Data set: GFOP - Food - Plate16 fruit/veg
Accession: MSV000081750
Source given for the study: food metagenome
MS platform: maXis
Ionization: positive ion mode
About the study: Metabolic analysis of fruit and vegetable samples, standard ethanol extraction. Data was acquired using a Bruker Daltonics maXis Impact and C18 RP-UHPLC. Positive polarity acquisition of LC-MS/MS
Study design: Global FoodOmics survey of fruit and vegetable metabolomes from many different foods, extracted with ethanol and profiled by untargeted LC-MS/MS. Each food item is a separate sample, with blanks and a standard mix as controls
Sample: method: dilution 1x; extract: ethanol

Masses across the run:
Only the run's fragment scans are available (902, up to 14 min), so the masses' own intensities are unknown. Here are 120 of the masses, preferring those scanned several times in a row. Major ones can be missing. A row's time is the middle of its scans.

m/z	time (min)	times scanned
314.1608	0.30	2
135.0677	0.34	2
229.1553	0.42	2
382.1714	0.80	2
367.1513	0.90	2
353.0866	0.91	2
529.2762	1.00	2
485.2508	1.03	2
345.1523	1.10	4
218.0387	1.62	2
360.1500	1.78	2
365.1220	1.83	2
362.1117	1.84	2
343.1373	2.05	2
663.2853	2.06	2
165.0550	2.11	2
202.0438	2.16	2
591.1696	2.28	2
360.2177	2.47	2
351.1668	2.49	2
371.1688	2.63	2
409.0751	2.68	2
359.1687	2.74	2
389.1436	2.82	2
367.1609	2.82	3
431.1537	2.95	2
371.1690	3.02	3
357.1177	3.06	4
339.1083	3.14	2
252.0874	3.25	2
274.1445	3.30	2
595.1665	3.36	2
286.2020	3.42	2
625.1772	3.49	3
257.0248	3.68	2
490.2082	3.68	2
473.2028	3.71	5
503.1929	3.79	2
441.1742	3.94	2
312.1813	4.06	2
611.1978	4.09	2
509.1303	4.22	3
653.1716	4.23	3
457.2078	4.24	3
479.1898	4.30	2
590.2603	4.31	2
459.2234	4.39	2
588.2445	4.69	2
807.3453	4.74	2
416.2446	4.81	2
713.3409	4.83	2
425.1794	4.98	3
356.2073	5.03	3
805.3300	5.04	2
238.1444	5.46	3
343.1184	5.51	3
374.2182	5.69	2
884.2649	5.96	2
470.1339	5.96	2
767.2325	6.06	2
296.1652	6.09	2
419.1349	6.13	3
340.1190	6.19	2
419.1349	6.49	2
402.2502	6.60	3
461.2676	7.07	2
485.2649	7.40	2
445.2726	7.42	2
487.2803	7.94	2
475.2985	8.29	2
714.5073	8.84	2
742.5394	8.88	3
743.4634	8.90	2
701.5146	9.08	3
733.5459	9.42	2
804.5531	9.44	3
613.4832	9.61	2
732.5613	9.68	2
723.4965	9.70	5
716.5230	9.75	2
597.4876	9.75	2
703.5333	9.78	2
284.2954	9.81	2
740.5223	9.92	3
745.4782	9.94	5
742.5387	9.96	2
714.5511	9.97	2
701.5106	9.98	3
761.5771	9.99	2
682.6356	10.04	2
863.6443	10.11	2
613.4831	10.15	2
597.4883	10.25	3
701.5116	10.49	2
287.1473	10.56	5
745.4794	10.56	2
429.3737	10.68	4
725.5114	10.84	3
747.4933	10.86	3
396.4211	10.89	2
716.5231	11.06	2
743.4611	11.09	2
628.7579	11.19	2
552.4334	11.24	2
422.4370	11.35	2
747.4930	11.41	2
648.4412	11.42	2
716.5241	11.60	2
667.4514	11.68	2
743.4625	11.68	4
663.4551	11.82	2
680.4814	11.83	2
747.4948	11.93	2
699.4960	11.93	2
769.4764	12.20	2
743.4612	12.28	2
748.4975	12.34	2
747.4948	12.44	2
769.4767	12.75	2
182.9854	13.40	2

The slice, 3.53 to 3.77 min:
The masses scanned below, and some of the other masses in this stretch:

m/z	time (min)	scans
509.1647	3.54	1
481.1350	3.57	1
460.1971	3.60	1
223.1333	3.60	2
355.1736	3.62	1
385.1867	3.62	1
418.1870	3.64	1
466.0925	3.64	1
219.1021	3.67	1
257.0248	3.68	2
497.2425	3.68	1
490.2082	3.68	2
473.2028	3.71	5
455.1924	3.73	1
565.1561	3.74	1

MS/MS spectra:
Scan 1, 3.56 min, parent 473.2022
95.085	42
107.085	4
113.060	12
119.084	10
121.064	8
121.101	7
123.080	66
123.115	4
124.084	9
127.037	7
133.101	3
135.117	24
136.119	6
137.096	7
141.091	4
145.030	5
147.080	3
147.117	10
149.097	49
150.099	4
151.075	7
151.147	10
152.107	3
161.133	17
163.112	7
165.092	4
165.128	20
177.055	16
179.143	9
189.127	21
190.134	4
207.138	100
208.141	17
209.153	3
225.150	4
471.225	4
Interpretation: Likely formula C22H32O11 ([M+H]+, ion C22H33O11+).
Assigned peaks: 207.138: C13H19O2+; 189.127: C13H17O+; 179.143: C12H19O+; 177.055: C10H9O3+; 165.128: C11H17O+; 163.112: C11H15O+; 161.133: C12H17+; 151.147: C11H19+; 151.075: C9H11O2+; 149.097: C10H13O+; 147.117: C11H15+; 141.091: C8H13O2+; 137.096: C9H13O+; 135.117: C10H15+; 123.080: C8H11O+; 121.101: C9H13+; 121.064: C8H9O+; 113.060: C6H9O2+; 107.085: C8H11+; 95.085: C7H11+

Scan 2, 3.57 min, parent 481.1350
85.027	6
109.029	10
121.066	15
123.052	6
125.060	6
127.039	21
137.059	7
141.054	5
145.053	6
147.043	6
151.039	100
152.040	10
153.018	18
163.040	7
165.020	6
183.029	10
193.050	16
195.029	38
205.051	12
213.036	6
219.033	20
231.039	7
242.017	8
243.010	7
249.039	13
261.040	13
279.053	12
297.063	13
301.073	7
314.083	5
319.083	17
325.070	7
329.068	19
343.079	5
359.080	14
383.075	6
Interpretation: Likely formula C22H24O12 ([M+H]+, ion C22H25O12+). This scan alone may not settle the call.
Assigned peaks: 383.075: C20H15O8+; 261.040: C13H9O6+; 249.039: C12H9O6+; 195.029: C9H7O5+; 193.050: C10H9O4+; 183.029: C8H7O5+; 153.018: C7H5O4+; 151.039: C8H7O3+; 147.043: C9H7O2+; 141.054: C7H9O3+; 137.059: C8H9O2+; 127.039: C6H7O3+; 125.060: C7H9O2+; 109.029: C6H5O2+

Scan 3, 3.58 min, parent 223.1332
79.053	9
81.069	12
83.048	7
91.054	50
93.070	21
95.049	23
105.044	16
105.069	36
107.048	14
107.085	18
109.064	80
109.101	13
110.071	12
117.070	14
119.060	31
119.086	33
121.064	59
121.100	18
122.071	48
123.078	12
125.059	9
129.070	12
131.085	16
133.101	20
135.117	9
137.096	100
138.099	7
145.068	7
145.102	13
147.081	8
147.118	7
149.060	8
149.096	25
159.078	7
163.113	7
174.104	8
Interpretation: Ion formula C13H19O3+; adduct and structure open.
Assigned peaks: 149.096: C10H13O+; 149.060: C9H9O2+; 147.081: C10H11O+; 145.102: C11H13+; 137.096: C9H13O+; 135.117: C10H15+; 133.101: C10H13+; 131.085: C10H11+; 129.070: C10H9+; 125.059: C7H9O2+; 121.100: C9H13+; 121.064: C8H9O+; 119.086: C9H11+; 117.070: C9H9+; 109.101: C8H13+; 109.064: C7H9O+; 107.085: C8H11+; 107.048: C7H7O+; 105.069: C8H9+; 95.049: C6H7O+; 93.070: C7H9+; 91.054: C7H7+; 83.048: C5H7O+; 81.069: C6H9+

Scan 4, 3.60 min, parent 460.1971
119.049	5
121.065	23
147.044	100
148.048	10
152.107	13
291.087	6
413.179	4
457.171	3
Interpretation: Likely formula C24H29NO8 ([M+H]+, ion C24H30NO8+).
Structure candidates for C24H29NO8 [M+H]+, most likely first: CNCCc1ccc(OC2OC(COC(=O)C=Cc3ccc(O)cc3)C(O)C(O)C2O)cc1 (in silico) 13%; CNCCc1ccc(OC2OC(CO)C(O)C(O)C2OC(=O)C=Cc2ccc(O)cc2)cc1 (in silico) 3%; none of these 84%
Assigned peaks: 291.087: C15H15O6+; 152.107: C9H14NO+; 147.044: C9H7O2+; 121.065: C8H9O+; 119.049: C8H7O+

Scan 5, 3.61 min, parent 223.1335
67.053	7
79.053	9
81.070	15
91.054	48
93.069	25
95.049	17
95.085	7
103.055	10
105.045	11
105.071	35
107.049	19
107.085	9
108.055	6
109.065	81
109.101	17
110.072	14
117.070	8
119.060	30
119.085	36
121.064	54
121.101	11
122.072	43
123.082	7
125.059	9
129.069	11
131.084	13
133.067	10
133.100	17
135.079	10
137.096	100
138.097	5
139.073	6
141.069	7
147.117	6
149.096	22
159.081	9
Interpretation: Likely formula C13H18O3 ([M+H]+, ion C13H19O3+).
Assigned peaks: 159.081: C11H11O+; 149.096: C10H13O+; 147.117: C11H15+; 141.069: C11H9+; 137.096: C9H13O+; 133.100: C10H13+; 129.069: C10H9+; 125.059: C7H9O2+; 122.072: C8H10O+•; 121.101: C9H13+; 121.064: C8H9O+; 119.085: C9H11+; 117.070: C9H9+; 109.101: C8H13+; 109.065: C7H9O+; 107.085: C8H11+; 107.049: C7H7O+; 105.071: C8H9+; 95.085: C7H11+; 95.049: C6H7O+; 93.069: C7H9+; 91.054: C7H7+; 81.070: C6H9+; 79.053: C6H7+

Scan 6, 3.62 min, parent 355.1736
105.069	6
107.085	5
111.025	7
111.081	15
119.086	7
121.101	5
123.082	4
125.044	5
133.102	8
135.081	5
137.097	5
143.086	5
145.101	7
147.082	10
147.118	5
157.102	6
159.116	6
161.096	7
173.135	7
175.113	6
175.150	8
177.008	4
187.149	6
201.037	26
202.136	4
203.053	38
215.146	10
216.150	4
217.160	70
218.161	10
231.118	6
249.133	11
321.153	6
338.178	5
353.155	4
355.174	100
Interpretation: Likely formula C16H28O7 ([M+Na]+, ion C16H28NaO7+).
Assigned peaks: 355.174: C16H28NaO7+ precursor; 249.133: C11H21O6+; 217.160: C15H21O+; 203.053: C6H12NaO6+; 201.037: C6H10NaO6+; 187.149: C14H19+; 161.096: C11H13O+; 159.116: C12H15+; 157.102: C12H13+; 145.101: C11H13+; 143.086: C11H11+; 137.097: C9H13O+; 135.081: C9H11O+; 125.044: C3H9O5+; 121.101: C9H13+; 119.086: C9H11+; 111.081: C7H11O+; 107.085: C8H11+; 105.069: C8H9+

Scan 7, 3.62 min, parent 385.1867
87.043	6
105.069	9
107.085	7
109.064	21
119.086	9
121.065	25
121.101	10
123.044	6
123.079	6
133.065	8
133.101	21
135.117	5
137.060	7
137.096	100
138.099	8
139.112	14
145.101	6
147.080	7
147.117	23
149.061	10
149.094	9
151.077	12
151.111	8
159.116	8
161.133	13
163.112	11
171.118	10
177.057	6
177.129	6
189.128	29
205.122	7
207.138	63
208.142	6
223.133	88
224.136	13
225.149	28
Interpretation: Likely formula C19H28O8 ([M+H]+, ion C19H29O8+).
Assigned peaks: 225.149: C13H21O3+; 223.133: C13H19O3+; 207.138: C13H19O2+; 205.122: C13H17O2+; 189.128: C13H17O+; 171.118: C13H15+; 163.112: C11H15O+; 161.133: C12H17+; 159.116: C12H15+; 151.111: C10H15O+; 147.117: C11H15+; 147.080: C10H11O+; 145.101: C11H13+; 139.112: C9H15O+; 137.096: C9H13O+; 137.060: C8H9O2+; 135.117: C10H15+; 133.101: C10H13+; 133.065: C9H9O+; 123.044: C7H7O2+; 121.101: C9H13+; 121.065: C8H9O+; 119.086: C9H11+; 109.064: C7H9O+; 107.085: C8H11+; 105.069: C8H9+; 87.043: C4H7O2+

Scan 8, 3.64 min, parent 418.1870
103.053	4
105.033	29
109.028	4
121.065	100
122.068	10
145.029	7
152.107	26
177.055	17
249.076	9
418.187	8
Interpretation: Likely formula C22H27NO7 ([M+H]+, ion C22H28NO7+).
Structure candidates for C22H27NO7 [M+H]+, most likely first: CNCCc1ccc(OC2OC(COC(=O)c3ccccc3)C(O)C(O)C2O)cc1 (in silico) 20%; none of these 80%
Assigned peaks: 418.187: C22H28NO7+ precursor; 249.076: C13H13O5+; 177.055: C10H9O3+; 152.107: C9H14NO+; 145.029: C9H5O2+; 121.065: C8H9O+; 105.033: C7H5O+

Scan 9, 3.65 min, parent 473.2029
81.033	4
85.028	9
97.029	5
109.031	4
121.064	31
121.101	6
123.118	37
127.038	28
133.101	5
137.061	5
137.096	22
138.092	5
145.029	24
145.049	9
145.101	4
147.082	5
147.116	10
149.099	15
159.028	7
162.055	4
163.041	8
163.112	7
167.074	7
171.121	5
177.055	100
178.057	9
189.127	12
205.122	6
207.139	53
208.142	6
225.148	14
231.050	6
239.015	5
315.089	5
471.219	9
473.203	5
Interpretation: Likely formula C22H32O11 ([M+H]+, ion C22H33O11+). This scan alone may not settle the call.
Assigned peaks: 473.203: C22H33O11+ precursor; 231.050: C9H11O7+; 225.148: C13H21O3+; 207.139: C13H19O2+; 205.122: C13H17O2+; 189.127: C13H17O+; 177.055: C10H9O3+; 163.112: C11H15O+; 159.028: C6H7O5+; 147.116: C11H15+; 145.101: C11H13+; 145.049: C6H9O4+; 145.029: C9H5O2+; 137.096: C9H13O+; 133.101: C10H13+; 127.038: C6H7O3+; 123.118: C9H15+; 121.101: C9H13+; 121.064: C8H9O+; 97.029: C5H5O2+; 85.028: C4H5O2+; 81.033: C5H5O+

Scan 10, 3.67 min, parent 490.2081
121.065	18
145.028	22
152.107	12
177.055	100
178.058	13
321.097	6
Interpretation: Likely formula C25H31NO9 ([M+H]+, ion C25H32NO9+).
Structure candidates for C25H31NO9 [M+H]+, most likely first: CNCCc1ccc(OC2OC(COC(=O)C=Cc3ccc(O)c(OC)c3)C(O)C(O)C2O)cc1 (in silico) 23%; none of these 77%
Assigned peaks: 321.097: C16H17O7+; 177.055: C10H9O3+; 152.107: C9H14NO+; 145.028: C9H5O2+; 121.065: C8H9O+

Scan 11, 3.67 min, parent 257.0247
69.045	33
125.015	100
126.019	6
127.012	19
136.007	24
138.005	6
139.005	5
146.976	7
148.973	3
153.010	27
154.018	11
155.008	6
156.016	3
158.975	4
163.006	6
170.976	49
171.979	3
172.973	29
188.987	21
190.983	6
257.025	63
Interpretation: Tentatively 1-(2,4-dichlorophenyl)-2-imidazol-1-ylethanol, OC(Cn1ccnc1)c1ccc(Cl)cc1Cl (C11H10Cl2N2O, [M+H]+). Class: Benzene and substituted derivatives.
Structure candidates for C11H10Cl2N2O [M+H]+, most likely first: 1-(2,4-dichlorophenyl)-2-imidazol-1-ylethanol, OC(Cn1ccnc1)c1ccc(Cl)cc1Cl 68%; none of these 32%
Assigned peaks: 257.025: C11H11Cl2N2O+ precursor; 188.987: C8H7Cl2O+; 170.976: C8H5Cl2+; 163.006: C8H4ClN2+; 153.010: C8H6ClO+; 146.976: C6H5Cl2+; 139.005: C6H4ClN2+; 136.007: C8H5Cl+•; 125.015: C7H6Cl+; 69.045: C3H5N2+

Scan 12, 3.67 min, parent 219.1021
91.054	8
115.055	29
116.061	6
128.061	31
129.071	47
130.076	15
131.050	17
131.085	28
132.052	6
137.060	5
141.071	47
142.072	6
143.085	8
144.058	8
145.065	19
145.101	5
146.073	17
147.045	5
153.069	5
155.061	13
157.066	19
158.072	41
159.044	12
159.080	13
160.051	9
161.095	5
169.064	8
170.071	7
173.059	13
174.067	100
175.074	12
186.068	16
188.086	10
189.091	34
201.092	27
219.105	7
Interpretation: Ion formula C13H15O3+; adduct and structure open.
Assigned peaks: 189.091: C12H13O2+; 186.068: C12H10O2+•; 175.074: C11H11O2+; 174.067: C11H10O2+•; 173.059: C11H9O2+; 169.064: C12H9O+; 161.095: C11H13O+; 159.080: C11H11O+; 159.044: C10H7O2+; 158.072: C11H10O+•; 157.066: C11H9O+; 147.045: C9H7O2+; 146.073: C10H10O+•; 145.101: C11H13+; 145.065: C10H9O+; 143.085: C11H11+; 141.071: C11H9+; 137.060: C8H9O2+; 131.085: C10H11+; 129.071: C10H9+; 128.061: C10H8+•; 115.055: C9H7+; 91.054: C7H7+

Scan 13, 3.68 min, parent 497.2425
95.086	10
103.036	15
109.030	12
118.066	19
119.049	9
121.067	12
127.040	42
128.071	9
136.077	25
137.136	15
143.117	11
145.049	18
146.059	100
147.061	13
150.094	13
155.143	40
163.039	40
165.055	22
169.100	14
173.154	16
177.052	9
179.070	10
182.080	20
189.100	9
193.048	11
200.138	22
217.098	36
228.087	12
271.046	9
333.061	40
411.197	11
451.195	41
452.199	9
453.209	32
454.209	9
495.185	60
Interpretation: Small ions: 173.154 C10H21O2+, 155.143 C10H19O+, 128.071 C6H10NO2+, 95.086 C7H11+. No confident formula. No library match.

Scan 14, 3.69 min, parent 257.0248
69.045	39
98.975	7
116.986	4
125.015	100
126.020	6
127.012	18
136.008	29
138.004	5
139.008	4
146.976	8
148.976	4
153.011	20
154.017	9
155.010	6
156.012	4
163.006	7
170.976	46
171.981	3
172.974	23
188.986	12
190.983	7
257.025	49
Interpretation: Tentatively 1-(2,4-dichlorophenyl)-2-imidazol-1-ylethanol, OC(Cn1ccnc1)c1ccc(Cl)cc1Cl (C11H10Cl2N2O, [M+H]+). Class: Benzene and substituted derivatives.
Structure candidates for C11H10Cl2N2O [M+H]+, most likely first: 1-(2,4-dichlorophenyl)-2-imidazol-1-ylethanol, OC(Cn1ccnc1)c1ccc(Cl)cc1Cl 68%; none of these 32%
Assigned peaks: 257.025: C11H11Cl2N2O+ precursor; 188.986: C8H7Cl2O+; 170.976: C8H5Cl2+; 163.006: C8H4ClN2+; 146.976: C6H5Cl2+; 136.008: C8H5Cl+•; 125.015: C7H6Cl+; 98.975: C2H5Cl2+; 69.045: C3H5N2+

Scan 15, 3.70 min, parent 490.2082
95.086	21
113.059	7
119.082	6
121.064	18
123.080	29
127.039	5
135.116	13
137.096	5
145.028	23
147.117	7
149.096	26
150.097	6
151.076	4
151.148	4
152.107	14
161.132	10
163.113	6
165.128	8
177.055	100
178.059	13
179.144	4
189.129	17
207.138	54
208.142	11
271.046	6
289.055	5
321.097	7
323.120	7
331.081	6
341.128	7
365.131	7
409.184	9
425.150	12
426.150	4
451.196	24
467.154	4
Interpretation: Likely formula C25H28O9 ([M+NH4]+, ion C25H32NO9+).
Assigned peaks: 451.196: C23H31O9+; 409.184: C21H29O8+; 331.081: C17H15O7+; 321.097: C16H17O7+; 289.055: C11H13O9+; 207.138: C13H19O2+; 179.144: C12H19O+; 177.055: C10H9O3+; 165.128: C11H17O+; 161.132: C12H17+; 152.107: C9H14NO+; 151.148: C11H19+; 151.076: C9H11O2+; 149.096: C10H13O+; 147.117: C11H15+; 145.028: C9H5O2+; 137.096: C9H13O+; 135.116: C10H15+; 127.039: C6H7O3+; 123.080: C8H11O+; 121.064: C8H9O+; 113.059: C6H9O2+; 95.086: C7H11+

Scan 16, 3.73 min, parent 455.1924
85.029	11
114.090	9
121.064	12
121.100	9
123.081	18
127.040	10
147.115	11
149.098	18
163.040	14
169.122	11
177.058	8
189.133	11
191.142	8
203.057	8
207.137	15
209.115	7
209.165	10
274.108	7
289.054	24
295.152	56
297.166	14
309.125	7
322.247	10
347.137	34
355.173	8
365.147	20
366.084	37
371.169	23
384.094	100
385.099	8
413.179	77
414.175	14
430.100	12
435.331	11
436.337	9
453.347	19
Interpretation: Ion formula C22H31O10+; adduct and structure open. Another ion of the same compound would help confirm this.

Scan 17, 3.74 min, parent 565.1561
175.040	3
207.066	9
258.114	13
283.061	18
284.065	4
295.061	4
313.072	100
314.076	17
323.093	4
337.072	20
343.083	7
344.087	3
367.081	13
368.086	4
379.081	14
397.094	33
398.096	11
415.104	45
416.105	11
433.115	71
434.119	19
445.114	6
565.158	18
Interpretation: Ion formula C26H29O14+; adduct and structure open. This scan alone may not settle the call.

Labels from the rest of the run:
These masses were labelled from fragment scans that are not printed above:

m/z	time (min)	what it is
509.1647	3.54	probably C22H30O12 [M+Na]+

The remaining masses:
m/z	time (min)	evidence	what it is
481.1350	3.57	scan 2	probably C22H24O12 [M+H]+
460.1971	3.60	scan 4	probably C24H29NO8 [M+H]+
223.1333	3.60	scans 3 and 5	probably C13H18O3 [M+H]+
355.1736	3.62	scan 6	probably C16H28O7 [M+Na]+
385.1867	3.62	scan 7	probably C19H28O8 [M+H]+
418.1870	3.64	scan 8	probably C22H27NO7 [M+H]+
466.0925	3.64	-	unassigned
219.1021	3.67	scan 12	C13H15O3+
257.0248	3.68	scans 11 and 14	tentatively 1-(2,4-dichlorophenyl)-2-imidazol-1-ylethanol, C11H10Cl2N2O [M+H]+
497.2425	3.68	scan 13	unassigned
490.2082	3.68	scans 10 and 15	probably C25H31NO9 [M+H]+
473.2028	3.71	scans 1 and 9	probably C22H32O11 [M+H]+
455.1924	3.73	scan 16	probably C22H31O10+
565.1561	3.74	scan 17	probably C26H29O14+